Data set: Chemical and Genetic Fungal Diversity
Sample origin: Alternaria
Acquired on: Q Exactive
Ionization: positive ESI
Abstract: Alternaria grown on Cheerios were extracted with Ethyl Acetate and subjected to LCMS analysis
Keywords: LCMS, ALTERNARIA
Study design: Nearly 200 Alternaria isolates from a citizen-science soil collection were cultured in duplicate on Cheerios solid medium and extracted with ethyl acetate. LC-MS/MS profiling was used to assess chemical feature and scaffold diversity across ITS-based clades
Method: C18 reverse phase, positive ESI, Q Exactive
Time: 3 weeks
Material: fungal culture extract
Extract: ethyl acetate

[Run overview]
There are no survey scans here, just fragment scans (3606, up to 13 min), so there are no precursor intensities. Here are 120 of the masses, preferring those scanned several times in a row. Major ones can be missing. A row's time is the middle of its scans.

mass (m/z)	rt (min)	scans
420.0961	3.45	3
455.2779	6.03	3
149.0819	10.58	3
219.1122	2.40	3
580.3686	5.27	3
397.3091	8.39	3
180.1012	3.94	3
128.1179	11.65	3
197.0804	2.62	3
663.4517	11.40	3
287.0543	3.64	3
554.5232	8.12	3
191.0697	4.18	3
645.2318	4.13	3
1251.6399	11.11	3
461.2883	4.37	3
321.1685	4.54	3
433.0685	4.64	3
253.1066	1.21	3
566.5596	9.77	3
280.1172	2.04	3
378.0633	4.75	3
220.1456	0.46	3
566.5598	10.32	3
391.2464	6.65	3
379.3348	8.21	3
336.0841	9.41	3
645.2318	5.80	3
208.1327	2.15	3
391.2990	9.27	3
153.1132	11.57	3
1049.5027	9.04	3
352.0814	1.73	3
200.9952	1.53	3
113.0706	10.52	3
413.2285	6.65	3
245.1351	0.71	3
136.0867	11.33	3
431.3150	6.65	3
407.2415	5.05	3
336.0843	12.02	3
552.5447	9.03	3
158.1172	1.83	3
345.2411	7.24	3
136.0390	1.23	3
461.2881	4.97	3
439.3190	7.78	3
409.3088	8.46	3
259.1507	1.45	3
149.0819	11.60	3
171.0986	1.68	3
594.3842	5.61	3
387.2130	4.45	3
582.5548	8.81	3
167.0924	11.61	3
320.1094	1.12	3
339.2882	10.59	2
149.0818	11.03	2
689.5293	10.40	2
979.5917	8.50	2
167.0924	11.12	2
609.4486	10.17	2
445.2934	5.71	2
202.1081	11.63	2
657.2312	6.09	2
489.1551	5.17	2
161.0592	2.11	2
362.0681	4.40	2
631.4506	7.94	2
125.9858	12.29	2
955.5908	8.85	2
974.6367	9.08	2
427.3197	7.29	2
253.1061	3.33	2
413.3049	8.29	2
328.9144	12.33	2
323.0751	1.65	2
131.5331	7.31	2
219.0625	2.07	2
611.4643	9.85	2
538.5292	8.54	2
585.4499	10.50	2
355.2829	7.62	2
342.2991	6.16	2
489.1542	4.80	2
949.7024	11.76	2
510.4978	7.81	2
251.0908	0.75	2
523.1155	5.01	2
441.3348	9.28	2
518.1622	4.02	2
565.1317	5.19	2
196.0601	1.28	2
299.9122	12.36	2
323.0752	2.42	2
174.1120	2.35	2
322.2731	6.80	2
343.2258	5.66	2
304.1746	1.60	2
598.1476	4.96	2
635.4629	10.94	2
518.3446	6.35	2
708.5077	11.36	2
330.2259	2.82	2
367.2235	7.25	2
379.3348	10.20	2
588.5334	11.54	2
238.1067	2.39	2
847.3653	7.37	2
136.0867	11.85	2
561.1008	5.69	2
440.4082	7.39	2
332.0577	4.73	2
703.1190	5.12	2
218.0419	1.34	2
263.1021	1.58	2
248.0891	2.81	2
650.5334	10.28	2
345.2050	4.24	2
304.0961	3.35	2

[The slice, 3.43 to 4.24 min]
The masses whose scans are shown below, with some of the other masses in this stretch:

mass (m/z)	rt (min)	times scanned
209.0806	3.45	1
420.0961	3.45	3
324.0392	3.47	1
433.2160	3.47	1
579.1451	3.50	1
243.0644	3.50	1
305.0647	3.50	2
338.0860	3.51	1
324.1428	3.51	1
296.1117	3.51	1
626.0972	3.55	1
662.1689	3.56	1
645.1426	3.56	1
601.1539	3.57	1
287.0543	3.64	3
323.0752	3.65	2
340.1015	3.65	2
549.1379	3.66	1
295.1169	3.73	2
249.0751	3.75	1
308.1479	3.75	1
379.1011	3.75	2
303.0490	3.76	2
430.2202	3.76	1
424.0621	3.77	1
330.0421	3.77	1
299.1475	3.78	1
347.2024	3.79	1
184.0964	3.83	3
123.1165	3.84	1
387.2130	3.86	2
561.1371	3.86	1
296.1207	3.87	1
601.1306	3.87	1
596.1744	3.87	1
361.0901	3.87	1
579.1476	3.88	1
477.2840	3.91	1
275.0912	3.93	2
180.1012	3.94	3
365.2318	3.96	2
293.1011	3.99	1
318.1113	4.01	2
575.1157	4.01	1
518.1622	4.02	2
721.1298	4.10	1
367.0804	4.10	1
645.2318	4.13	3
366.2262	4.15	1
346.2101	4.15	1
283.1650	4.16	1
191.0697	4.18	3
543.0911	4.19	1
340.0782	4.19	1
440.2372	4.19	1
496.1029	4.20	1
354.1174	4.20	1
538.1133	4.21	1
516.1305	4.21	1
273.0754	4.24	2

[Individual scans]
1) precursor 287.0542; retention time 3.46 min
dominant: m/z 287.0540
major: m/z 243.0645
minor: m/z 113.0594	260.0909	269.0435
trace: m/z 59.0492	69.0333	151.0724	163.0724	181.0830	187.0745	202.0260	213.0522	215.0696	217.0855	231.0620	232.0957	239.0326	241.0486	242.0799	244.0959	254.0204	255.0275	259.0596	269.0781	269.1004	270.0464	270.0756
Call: The ion is C15H11O6+. Confidence 1.00.

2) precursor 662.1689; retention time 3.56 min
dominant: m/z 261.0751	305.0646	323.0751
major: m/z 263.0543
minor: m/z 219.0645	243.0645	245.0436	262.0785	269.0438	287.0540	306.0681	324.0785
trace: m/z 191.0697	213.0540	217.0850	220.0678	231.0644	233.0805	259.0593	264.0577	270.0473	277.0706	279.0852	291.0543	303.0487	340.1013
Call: Best ion formula, uncertain: C30H32NO16+. Another ion of the same compound would help confirm this. Confidence 0.67.

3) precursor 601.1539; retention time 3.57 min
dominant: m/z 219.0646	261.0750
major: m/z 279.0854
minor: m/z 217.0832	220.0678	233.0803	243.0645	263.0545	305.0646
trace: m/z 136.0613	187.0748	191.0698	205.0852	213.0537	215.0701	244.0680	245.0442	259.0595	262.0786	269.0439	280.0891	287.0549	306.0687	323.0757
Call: Assigned ions: 279.0854 C14H15O6+, 261.0750 C14H13O5+, 219.0646 C12H11O4+. Best ion formula, uncertain: C29H29O14+. Confidence 0.80.

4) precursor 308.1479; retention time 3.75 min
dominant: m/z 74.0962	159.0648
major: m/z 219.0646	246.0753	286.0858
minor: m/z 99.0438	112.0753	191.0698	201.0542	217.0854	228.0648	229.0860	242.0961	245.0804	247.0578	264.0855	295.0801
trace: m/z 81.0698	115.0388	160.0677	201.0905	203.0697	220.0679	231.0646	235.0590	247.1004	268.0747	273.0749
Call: Best ion formula, uncertain: C16H22NO5+. Confidence 0.59.

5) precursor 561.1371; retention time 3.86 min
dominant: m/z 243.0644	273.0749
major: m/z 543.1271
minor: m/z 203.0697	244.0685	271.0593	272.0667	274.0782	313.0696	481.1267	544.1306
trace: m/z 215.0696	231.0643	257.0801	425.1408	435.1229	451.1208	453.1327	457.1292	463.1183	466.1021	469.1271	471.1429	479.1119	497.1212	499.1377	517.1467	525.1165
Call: The ion is C30H25O11+. Confidence 0.99.

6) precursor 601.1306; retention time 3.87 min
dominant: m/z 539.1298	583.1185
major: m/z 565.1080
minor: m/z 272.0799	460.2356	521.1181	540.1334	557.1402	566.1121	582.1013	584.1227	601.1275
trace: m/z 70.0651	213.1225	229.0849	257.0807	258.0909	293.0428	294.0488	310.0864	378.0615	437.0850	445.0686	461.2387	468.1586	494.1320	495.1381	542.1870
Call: C30H26NaO12+; most likely C30H26O12 as [M+Na]+. No structure assigned. Confidence 0.95.
Structure candidates for C30H26O12 [M+Na]+, most likely first:
  COc1cc(O)c(C(=O)O)c(-c2c(C)cc(O)c(O)c2-c2c(O)c(O)cc(C)c2-c2cc(OC)cc(O)c2C(=O)O)c1 (0.35)
  other (0.65)

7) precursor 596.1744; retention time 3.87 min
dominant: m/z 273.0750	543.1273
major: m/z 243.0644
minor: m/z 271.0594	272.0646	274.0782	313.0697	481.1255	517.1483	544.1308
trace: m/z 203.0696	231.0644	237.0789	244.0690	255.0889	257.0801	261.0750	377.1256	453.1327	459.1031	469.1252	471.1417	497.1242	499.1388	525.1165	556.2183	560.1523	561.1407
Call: Comes out with scan 6, and together they fit one molecule, C30H26O12, as [M+Na]+ there and [M+NH4]+ here. The ion is then C30H30NO12+.

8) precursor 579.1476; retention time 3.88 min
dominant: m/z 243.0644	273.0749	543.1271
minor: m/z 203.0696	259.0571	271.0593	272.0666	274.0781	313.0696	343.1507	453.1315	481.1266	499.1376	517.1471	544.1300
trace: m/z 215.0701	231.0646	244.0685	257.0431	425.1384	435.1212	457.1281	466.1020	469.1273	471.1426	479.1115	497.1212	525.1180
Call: Elutes with scan 6, and the two masses fit one molecule, C30H26O12, as [M+Na]+ there and [M+H]+ here. So this ion is probably C30H27O12+.
Structure candidates for C30H26O12 [M+H]+, most likely first:
  COc1cc(O)c(C(=O)O)c(-c2c(C)cc(O)c(O)c2-c2c(O)c(O)cc(C)c2-c2cc(OC)cc(O)c2C(=O)O)c1 (0.13)
  other (0.87)

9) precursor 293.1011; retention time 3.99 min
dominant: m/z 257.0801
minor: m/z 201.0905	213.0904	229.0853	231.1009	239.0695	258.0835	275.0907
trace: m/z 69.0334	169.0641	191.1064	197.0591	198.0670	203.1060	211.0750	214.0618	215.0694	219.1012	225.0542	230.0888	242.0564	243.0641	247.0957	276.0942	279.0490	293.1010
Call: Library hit: Altenuene; C15H16O6; [M+H]+; COc1cc(O)c2c(c1)C1=CC(O)C(O)CC1(C)OC2=O. Regioisomers cannot be ruled out by MS2. (Organoheterocyclic compounds / Benzopyrans)

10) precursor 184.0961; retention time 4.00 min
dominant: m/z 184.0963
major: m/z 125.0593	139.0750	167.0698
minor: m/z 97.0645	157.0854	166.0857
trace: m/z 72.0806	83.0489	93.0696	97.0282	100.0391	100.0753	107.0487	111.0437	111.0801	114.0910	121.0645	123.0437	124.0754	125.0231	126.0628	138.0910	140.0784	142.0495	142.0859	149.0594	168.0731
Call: Fragments: 167.0698 C9H11O3+, 139.0750 C8H11O2+, 125.0593 C7H9O2+. C9H14NO3+; most likely C9H13NO3 as [M+H]+. No structure assigned. Confidence 0.93.
Structure candidates for C9H13NO3 [M+H]+, most likely first:
  3-Aipta, CC(=O)C1=C(O)C(C(C)C)NC1=O (0.15)
  other (0.85)

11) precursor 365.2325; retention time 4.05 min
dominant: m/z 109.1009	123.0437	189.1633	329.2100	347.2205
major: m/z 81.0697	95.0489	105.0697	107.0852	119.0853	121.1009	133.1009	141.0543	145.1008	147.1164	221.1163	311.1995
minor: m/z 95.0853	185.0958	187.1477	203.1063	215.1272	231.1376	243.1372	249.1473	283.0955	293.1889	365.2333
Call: C21H33O5+; most likely C21H32O5 as [M+H]+. No structure assigned. Confidence 0.93.

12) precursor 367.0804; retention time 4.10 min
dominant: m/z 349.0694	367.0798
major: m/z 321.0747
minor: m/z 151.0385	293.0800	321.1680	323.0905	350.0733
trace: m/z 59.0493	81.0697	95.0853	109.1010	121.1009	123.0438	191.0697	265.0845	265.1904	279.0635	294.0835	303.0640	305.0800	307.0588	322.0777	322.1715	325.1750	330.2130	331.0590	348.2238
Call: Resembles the [M+H]+ spectrum of Tetracenomycin B3 (COc1cc(O)c2c(c1)C(=O)c1cc3cc(O)c(C(=O)O)c(C)c3c(O)c1C2=O, m/z 395.0761); the precursor differs by -CO. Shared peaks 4, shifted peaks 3. So [M+H]+ of C20H14O7. The link is tentative.

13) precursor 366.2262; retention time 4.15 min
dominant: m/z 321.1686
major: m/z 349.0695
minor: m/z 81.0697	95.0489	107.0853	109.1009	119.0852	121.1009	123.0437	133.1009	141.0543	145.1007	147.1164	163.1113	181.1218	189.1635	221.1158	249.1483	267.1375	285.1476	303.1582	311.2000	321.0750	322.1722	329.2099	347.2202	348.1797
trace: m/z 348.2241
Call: Fragments: 321.1686 C18H25O5+, 303.1582 C18H23O4+, 181.1218 C11H17O2+, 123.0437 C7H7O2+. C20H32NO5+; most likely C20H28O5 as [M+NH4]+. No structure assigned. Confidence 0.76.

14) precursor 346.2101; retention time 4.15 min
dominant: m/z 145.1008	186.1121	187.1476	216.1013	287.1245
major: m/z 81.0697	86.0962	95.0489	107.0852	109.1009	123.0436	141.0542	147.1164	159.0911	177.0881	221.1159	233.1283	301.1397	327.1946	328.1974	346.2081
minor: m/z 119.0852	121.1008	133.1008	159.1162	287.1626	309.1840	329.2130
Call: Tentatively CCOC(=O)C(Cc1c[nH]c2ccccc12)NC(=O)C(N)CC(C)C or a related isomer (C19H27N3O3, [M+H]+). Confidence 0.50. Class: Carboxylic acids and derivatives. This scan alone may not settle the call.

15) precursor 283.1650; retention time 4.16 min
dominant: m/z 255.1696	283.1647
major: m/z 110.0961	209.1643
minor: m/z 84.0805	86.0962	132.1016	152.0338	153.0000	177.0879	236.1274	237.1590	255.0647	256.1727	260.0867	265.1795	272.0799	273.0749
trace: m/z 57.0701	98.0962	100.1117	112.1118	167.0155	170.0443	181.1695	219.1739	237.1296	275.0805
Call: C14H23N2O4+; most likely C14H22N2O4 as [M+H]+. No structure assigned. Confidence 0.81. Class: Carboxylic acids and derivatives.

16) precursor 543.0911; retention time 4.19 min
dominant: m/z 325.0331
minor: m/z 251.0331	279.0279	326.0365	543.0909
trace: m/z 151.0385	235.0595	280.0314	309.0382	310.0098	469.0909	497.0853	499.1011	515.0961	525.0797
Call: Candidate ion formulas, none certain: C21H23N2O13S+, score 0.32.

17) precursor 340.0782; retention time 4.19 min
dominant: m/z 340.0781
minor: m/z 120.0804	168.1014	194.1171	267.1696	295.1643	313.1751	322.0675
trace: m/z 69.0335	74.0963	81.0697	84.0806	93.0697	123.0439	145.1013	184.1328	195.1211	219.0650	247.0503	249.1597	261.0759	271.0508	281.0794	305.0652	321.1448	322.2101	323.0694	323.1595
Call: Best ion formula, uncertain: C16H15NNaO6+.

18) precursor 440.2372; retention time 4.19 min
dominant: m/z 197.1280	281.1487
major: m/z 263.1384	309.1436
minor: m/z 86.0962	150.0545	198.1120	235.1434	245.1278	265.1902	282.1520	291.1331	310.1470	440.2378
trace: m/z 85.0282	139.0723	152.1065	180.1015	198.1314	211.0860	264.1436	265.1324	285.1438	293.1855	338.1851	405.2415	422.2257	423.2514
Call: Candidate ion formulas, none certain: C21H34N3O7+, score 0.59. Top candidate: [M+H]+ of C21H33N3O7. Small ions: 86.0962 C5H12N+.

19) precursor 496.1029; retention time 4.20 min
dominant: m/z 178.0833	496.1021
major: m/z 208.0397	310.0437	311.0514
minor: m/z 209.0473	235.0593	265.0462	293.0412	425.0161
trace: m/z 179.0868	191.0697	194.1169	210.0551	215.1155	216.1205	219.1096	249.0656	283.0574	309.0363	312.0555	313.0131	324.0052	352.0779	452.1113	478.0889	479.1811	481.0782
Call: Fragments: 265.0462 C14H10NaO4+, 235.0593 C12H11O5+, 209.0473 C7H13O5S+, 178.0833 C8H13NNaO2+. Best ion formula, uncertain: C23H23NNaO8S+. Confidence 0.59.

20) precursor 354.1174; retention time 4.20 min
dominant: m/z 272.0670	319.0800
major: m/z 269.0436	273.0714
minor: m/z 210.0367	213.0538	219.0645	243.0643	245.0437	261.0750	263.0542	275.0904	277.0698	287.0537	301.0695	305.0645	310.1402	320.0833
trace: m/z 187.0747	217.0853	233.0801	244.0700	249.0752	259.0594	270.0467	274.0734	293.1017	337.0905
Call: C16H20NO8+; most likely C16H16O8 as [M+NH4]+. No structure assigned. Confidence 0.99.

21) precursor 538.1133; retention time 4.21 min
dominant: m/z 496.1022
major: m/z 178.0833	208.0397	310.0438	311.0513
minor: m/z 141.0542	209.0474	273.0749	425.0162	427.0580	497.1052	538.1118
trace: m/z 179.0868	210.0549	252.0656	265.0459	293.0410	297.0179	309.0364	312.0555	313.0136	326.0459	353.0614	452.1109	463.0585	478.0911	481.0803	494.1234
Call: Precursor loses C2H2O to 496.1022. Small ions: 141.0542 C7H9O3+.

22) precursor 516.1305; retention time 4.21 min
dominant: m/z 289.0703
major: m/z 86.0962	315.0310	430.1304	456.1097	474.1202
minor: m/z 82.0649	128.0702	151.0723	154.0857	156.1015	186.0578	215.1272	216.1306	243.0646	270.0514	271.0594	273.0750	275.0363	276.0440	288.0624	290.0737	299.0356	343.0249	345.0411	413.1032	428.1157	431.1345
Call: Precursor loses C2H2O to 474.1202, C2H4O2 to 456.1097, C3H2O3 to 430.1304. Small ions: 156.1015 C8H14NO2+, 154.0857 C8H12NO2+, 128.0702 C6H10NO2+, 86.0962 C5H12N+, 82.0649 C5H8N+.

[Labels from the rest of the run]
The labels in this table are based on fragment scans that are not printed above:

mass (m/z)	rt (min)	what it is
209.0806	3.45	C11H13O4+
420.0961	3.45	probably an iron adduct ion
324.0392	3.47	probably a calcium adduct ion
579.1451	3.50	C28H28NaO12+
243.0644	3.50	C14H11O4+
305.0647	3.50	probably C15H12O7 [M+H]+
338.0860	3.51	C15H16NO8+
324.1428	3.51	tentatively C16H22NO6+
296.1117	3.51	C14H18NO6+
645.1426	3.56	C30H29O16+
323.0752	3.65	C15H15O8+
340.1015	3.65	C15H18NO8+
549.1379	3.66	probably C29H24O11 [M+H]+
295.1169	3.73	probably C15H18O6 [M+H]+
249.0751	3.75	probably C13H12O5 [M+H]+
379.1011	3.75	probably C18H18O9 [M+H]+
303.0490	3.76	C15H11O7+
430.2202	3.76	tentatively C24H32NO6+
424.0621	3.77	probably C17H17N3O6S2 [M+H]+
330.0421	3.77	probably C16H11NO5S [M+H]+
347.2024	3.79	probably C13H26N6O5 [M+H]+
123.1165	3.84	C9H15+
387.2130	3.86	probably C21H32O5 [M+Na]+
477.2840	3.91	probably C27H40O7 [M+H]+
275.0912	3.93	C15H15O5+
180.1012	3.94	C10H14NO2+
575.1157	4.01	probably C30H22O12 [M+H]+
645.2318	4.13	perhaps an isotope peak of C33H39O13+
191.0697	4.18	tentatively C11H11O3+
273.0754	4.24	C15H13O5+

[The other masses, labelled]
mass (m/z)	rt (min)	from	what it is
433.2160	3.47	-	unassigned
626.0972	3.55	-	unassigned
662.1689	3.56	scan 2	tentatively C30H32NO16+
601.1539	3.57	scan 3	tentatively C29H29O14+
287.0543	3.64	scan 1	C15H11O6+
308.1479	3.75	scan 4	tentatively C16H22NO5+
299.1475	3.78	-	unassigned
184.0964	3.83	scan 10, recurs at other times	probably C9H13NO3 [M+H]+ (perhaps background, or a peak's tail)
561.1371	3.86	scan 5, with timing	probably [M+H-H2O]+ of the molecule that gives 579.1476 (C30H26O12)
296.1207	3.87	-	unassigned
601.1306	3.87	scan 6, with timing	probably [M+Na]+ of the molecule that gives 579.1476 (C30H26O12)
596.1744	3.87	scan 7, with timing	probably [M+NH4]+ of the molecule that gives 579.1476 (C30H26O12)
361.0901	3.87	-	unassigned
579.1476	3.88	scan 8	probably C30H26O12 [M+H]+
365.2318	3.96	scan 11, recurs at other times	probably C21H32O5 [M+H]+ (perhaps background, or a peak's tail)
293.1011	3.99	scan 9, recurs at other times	putatively Altenuene, C15H16O6 [M+H]+ (perhaps background, or a peak's tail)
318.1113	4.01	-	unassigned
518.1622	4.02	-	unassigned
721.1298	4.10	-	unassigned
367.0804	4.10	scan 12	probably C20H14O7 [M+H]+
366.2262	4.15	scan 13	probably C20H28O5 [M+NH4]+
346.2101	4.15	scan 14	tentatively CCOC(=O)C(Cc1c[nH]c2ccccc12)NC(=O)C(N)CC(C)C or an isomer, C19H27N3O3 [M+H]+
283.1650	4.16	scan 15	probably C14H22N2O4 [M+H]+
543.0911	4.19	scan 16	unassigned
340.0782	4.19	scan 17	tentatively C16H15NNaO6+
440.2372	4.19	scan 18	unassigned
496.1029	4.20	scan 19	tentatively C23H23NNaO8S+
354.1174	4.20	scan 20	probably C16H16O8 [M+NH4]+
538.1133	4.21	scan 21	unassigned
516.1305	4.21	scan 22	unassigned

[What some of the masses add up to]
- At 3.88 min, 4 masses probably come from one molecule, C30H26O12: 579.1476 [M+H]+, 601.1306 [M+Na]+, 596.1744 [M+NH4]+ and 561.1371 [M+H-H2O]+.